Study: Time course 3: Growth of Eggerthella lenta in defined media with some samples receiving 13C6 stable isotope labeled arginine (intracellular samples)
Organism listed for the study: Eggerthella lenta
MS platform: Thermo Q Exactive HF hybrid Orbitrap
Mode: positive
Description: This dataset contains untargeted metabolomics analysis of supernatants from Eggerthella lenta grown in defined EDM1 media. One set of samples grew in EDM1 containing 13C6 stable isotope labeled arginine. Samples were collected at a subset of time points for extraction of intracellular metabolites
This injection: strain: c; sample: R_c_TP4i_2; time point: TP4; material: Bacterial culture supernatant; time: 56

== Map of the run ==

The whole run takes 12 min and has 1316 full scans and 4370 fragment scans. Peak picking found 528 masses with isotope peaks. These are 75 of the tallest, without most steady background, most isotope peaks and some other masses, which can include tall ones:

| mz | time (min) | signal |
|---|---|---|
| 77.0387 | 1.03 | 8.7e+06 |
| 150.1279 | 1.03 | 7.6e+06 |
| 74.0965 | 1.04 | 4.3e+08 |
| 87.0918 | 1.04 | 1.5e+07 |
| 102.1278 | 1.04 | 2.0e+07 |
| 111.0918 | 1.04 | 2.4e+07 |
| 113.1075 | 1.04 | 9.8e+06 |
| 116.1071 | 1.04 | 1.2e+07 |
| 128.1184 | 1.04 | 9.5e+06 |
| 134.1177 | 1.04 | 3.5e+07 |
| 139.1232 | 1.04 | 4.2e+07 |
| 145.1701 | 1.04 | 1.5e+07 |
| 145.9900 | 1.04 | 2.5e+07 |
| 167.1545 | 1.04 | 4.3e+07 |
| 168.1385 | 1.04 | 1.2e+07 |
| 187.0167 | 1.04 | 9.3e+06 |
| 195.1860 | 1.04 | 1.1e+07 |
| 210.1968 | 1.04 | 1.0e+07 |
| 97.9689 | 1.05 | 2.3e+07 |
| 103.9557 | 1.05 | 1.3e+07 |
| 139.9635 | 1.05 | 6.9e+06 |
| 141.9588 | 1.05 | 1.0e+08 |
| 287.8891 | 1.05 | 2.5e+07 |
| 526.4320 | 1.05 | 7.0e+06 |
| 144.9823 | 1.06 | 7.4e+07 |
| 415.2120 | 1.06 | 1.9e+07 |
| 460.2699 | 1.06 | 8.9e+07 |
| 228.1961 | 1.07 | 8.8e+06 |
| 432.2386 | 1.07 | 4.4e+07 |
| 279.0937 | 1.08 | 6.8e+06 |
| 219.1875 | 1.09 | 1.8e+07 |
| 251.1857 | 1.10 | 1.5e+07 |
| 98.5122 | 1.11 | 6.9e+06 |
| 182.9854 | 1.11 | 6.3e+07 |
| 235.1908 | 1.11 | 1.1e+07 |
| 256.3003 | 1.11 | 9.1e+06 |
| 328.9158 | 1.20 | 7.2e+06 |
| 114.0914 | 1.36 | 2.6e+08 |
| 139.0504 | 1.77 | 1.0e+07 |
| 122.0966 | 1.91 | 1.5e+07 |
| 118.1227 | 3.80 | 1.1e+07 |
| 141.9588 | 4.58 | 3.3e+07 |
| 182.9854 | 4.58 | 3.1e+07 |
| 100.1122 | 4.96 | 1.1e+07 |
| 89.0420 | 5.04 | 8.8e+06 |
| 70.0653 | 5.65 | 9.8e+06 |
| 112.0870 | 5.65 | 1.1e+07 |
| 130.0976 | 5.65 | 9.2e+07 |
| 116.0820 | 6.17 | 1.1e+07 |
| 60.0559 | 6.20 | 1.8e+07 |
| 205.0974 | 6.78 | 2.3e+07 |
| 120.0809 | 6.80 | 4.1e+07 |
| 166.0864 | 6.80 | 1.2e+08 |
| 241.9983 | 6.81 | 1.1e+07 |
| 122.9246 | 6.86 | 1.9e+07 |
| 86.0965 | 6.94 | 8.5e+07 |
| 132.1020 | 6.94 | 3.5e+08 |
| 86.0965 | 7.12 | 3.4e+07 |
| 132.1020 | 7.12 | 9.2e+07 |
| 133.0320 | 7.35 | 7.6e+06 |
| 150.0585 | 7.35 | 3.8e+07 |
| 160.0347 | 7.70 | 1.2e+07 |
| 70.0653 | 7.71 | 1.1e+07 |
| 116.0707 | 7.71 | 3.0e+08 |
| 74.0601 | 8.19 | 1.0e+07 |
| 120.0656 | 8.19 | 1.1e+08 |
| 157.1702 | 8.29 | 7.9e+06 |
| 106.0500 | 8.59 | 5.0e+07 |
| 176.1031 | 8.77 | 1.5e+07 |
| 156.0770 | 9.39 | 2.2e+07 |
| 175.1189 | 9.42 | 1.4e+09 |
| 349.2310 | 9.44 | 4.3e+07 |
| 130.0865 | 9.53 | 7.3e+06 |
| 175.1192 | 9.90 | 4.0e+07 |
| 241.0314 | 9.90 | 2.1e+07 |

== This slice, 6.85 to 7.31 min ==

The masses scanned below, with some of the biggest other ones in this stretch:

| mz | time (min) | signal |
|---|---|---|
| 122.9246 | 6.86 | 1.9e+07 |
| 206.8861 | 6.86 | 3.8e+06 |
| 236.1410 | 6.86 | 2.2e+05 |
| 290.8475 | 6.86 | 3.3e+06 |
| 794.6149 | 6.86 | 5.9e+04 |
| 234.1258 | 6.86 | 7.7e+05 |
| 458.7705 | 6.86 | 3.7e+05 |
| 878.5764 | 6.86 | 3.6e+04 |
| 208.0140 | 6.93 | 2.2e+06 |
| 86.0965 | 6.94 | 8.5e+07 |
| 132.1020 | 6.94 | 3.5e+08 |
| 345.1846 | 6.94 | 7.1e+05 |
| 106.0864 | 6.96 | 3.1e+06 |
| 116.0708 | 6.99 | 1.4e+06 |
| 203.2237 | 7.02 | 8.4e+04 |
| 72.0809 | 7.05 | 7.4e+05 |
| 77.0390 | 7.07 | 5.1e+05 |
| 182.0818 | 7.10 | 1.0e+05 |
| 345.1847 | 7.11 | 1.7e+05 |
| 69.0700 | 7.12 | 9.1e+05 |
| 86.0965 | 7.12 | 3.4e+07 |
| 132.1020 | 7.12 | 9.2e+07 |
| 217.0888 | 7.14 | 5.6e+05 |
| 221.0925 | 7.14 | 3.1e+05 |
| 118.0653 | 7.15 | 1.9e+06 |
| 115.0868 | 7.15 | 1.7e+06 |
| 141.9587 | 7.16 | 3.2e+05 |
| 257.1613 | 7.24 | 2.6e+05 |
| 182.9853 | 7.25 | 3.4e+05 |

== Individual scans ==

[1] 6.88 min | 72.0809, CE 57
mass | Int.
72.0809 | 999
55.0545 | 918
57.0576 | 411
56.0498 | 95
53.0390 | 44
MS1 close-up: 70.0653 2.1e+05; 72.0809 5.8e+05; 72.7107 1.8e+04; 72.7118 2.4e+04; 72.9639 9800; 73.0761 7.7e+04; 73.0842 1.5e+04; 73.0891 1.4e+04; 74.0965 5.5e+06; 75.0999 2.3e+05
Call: Likely formula C4H9N ([M+H]+, ion C4H10N+).
Ranked candidates: 0.42 Pyrrolidine, C1CCNC1 as [M+H]+ | 0.05 1-amino-2-methylpropan-2-ol, CC(C)(O)CN as [M+H-H2O]+ | 0.53 none of these
Peak assignments: 55.0545 C4H7+ | 56.0498 C3H6N+ | 72.0809 C4H10N+ (precursor)

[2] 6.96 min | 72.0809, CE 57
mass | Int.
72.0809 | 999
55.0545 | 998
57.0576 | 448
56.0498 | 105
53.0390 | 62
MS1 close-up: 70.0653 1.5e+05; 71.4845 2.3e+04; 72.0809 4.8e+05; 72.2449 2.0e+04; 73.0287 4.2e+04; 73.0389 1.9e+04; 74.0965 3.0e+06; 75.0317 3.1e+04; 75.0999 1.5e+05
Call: Likely formula C4H9N ([M+H]+, ion C4H10N+).
Ranked candidates: 0.42 Pyrrolidine, C1CCNC1 as [M+H]+ | 0.05 1-amino-2-methylpropan-2-ol, CC(C)(O)CN as [M+H-H2O]+ | 0.53 none of these
Peak assignments: 55.0545 C4H7+ | 56.0498 C3H6N+ | 72.0809 C4H10N+ (precursor)

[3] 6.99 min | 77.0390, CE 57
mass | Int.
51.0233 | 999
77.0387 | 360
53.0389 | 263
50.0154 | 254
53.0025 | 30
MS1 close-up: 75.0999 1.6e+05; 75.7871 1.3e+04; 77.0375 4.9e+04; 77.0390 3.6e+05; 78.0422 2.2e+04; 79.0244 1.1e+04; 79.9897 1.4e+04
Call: Tentatively Phenol, Oc1ccccc1 (C6H6O, [M+H-H2O]+).
Ranked candidates for C6H6O [M+H-H2O]+: 0.61 Phenol, Oc1ccccc1 | 0.39 none of these
Peak assignments: 50.0154 C4H2+• | 51.0233 C4H3+ | 77.0387 C6H5+ (precursor)

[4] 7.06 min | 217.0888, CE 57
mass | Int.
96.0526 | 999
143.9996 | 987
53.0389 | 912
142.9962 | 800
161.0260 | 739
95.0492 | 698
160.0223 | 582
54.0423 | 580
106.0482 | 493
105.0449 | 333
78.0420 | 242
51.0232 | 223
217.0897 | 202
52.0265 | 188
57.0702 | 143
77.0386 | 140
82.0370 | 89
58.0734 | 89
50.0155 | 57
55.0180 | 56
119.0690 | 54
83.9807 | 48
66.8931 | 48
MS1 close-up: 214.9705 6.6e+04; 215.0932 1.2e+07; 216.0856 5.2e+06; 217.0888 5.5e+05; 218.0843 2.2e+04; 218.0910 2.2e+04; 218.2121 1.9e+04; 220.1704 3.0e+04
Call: Reads as magnesium adduct ion (MgC4H16N3O4Na+).

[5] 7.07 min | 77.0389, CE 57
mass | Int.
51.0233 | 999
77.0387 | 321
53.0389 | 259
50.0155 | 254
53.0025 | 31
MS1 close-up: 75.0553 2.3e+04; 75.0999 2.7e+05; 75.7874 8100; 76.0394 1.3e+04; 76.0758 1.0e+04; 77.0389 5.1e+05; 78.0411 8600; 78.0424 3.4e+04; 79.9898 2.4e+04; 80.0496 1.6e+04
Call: Ion formula probably C6H5+. May be an in-source fragment.
Peak assignments: 50.0155 C4H2+• | 51.0233 C4H3+ | 77.0387 C6H5+ (precursor)

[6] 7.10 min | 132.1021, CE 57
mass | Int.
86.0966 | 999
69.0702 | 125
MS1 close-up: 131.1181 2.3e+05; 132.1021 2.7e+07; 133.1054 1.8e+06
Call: [M+H]+ of C6H13NO2; a weak lead is Isoleucine, CCC(C)C(N)C(=O)O or something close to it. Class: Carboxylic acids and derivatives.
Peak assignments: 69.0702 C5H9+ | 86.0966 C5H12N+

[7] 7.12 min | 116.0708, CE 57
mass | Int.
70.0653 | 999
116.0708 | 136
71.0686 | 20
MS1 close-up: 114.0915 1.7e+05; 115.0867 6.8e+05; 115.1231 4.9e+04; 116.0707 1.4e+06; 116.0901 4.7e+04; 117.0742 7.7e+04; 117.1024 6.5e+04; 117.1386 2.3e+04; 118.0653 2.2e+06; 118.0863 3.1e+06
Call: Likely formula C5H9NO2 ([M+H]+, ion C5H10NO2+). Class: Carboxylic acids and derivatives.
Ranked candidates for C5H9NO2 [M+H]+: 0.34 Proline, O=C(O)C1CCCN1 | 0.66 none of these
Peak assignments: 70.0653 C4H8N+ | 116.0708 C5H10NO2+ (precursor)

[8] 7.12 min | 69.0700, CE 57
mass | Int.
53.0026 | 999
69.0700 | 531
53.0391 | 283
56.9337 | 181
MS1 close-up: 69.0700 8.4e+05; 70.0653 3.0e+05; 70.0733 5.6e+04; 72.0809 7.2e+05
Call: Comes out with scan 6, which has this ion among its fragments, so it may be a piece formed before the scan. From this scan alone: Ion formula probably C5H9+. This scan alone may not settle the call.

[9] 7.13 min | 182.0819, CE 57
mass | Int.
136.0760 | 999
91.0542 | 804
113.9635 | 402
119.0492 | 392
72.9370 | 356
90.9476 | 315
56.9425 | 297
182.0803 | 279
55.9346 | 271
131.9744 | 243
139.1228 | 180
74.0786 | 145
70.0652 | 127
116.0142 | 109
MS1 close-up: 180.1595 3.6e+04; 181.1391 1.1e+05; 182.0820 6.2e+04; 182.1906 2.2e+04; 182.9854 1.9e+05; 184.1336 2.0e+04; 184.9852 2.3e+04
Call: [M+H]+ of C9H11NO3; a weak lead is Tyrosine, NC(Cc1ccc(O)cc1)C(=O)O or something close to it. Class: Carboxylic acids and derivatives.
Ranked candidates for C9H11NO3 [M+H]+: 0.07 Tyrosine, NC(Cc1ccc(O)cc1)C(=O)O | 0.04 o-Tyrosine, NC(Cc1ccccc1O)C(=O)O | 0.89 none of these
Peak assignments: 70.0652 C4H8N+ | 91.0542 C7H7+ | 119.0492 C8H7O+ | 136.0760 C8H10NO+ | 182.0803 C9H12NO3+ (precursor)

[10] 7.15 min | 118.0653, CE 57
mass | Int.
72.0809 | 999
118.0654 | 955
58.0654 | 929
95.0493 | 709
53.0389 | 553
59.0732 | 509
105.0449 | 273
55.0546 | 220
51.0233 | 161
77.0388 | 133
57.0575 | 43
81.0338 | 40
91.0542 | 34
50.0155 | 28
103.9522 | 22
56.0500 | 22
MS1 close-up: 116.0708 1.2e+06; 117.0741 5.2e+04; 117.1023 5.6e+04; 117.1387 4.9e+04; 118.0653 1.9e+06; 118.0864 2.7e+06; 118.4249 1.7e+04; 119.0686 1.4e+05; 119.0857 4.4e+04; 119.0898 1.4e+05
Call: Composition C8H8N+; not identified further. The spectrum may be mixed.

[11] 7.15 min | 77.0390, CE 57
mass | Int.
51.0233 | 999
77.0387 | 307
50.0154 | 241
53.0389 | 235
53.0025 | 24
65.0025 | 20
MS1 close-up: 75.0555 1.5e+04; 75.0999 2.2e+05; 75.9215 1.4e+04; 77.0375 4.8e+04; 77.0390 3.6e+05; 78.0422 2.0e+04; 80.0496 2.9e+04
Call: Tentatively Phenol, Oc1ccccc1 (C6H6O, [M+H-H2O]+).
Ranked candidates for C6H6O [M+H-H2O]+: 0.61 Phenol, Oc1ccccc1 | 0.39 none of these
Peak assignments: 50.0154 C4H2+• | 51.0233 C4H3+ | 77.0387 C6H5+ (precursor)

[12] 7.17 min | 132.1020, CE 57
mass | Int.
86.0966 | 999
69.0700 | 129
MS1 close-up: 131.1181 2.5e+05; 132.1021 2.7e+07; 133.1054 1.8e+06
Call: Likely formula C6H13NO2 ([M+H]+, ion C6H14NO2+). Class: Carboxylic acids and derivatives.
Ranked candidates for C6H13NO2 [M+H]+: 0.27 Isoleucine, CCC(C)C(N)C(=O)O | 0.08 Leucine, CC(C)CC(N)C(=O)O | 0.04 Norleucine, CCCCC(N)C(=O)O | 0.61 none of these
Peak assignments: 69.0700 C5H9+ | 86.0966 C5H12N+

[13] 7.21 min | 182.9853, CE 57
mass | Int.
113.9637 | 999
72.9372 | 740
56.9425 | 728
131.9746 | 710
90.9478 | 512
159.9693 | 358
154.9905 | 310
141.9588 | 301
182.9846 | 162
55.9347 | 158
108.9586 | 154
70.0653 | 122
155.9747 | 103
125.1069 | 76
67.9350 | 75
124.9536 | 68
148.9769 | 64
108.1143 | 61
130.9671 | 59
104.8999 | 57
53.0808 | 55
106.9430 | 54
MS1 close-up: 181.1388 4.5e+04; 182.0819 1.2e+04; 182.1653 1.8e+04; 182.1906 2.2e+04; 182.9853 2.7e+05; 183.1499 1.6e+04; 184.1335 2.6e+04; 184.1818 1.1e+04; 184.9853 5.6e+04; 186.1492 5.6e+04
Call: Likely inorganic or metal-containing ion.

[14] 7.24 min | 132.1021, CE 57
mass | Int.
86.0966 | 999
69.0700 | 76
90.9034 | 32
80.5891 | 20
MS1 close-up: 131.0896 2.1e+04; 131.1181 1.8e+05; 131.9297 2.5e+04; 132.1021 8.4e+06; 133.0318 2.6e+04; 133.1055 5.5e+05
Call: Likely formula C6H13NO2 ([M+H]+, ion C6H14NO2+). Class: Carboxylic acids and derivatives.
Ranked candidates for C6H13NO2 [M+H]+: 0.28 Leucine, CC(C)CC(N)C(=O)O | 0.07 Isoleucine, CCC(C)C(N)C(=O)O | 0.65 none of these
Peak assignments: 69.0700 C5H9+ | 86.0966 C5H12N+

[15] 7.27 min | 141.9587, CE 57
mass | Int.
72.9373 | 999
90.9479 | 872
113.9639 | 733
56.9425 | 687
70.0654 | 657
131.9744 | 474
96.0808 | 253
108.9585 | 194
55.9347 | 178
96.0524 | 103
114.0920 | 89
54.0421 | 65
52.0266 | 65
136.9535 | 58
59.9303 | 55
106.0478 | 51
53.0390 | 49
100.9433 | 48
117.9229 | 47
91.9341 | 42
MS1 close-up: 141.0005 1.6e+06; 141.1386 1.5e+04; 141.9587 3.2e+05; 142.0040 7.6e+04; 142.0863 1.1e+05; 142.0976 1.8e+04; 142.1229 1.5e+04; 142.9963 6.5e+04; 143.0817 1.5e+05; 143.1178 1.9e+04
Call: Likely inorganic or metal-containing ion.

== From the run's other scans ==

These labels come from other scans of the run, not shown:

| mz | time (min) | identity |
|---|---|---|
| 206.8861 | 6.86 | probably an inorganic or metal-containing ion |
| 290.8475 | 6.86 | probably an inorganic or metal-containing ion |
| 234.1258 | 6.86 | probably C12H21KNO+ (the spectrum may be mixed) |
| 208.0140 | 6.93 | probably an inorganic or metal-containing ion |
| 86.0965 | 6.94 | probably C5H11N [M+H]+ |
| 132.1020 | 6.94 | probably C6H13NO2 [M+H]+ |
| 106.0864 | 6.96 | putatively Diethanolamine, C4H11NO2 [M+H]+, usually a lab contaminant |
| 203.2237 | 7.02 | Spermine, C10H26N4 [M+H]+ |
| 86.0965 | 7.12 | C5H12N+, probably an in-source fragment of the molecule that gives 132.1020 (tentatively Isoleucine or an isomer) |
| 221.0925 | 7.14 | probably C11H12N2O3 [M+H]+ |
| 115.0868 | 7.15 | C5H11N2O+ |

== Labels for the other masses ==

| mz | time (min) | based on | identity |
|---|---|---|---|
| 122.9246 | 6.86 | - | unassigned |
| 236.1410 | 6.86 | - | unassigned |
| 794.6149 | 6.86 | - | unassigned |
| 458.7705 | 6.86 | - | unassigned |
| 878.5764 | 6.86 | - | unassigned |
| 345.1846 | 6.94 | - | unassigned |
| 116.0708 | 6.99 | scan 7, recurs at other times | probably C5H9NO2 [M+H]+ (perhaps background, or a peak's tail) |
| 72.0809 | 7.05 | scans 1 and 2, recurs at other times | probably C4H9N [M+H]+ (perhaps background, or a peak's tail) |
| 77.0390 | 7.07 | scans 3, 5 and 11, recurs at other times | tentatively Phenol, C6H6O [M+H-H2O]+ (perhaps background, or a peak's tail) |
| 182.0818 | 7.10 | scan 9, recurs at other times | tentatively Tyrosine or an isomer, C9H11NO3 [M+H]+ (perhaps background, or a peak's tail) |
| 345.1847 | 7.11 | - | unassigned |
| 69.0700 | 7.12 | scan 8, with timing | C5H9+, probably an in-source fragment of the molecule that gives 132.1020 (tentatively Isoleucine or an isomer) |
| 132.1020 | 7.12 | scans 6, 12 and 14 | tentatively Isoleucine or an isomer, C6H13NO2 [M+H]+ |
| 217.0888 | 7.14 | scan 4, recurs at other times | probably a magnesium adduct ion (perhaps background, or a peak's tail) |
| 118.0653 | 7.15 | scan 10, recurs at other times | probably C8H8N+ (the spectrum may be mixed) (perhaps background, or a peak's tail) |
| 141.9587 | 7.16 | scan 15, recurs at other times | probably an inorganic or metal-containing ion (perhaps background, or a peak's tail) |
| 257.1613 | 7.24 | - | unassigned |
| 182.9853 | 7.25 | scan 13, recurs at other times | probably an inorganic or metal-containing ion (perhaps background, or a peak's tail) |

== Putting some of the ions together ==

- At 7.12 min, 3 masses probably come from one molecule, tentatively Isoleucine or an isomer (C6H13NO2): 132.1020 [M+H]+, 69.0700 fragment and 86.0965 fragment.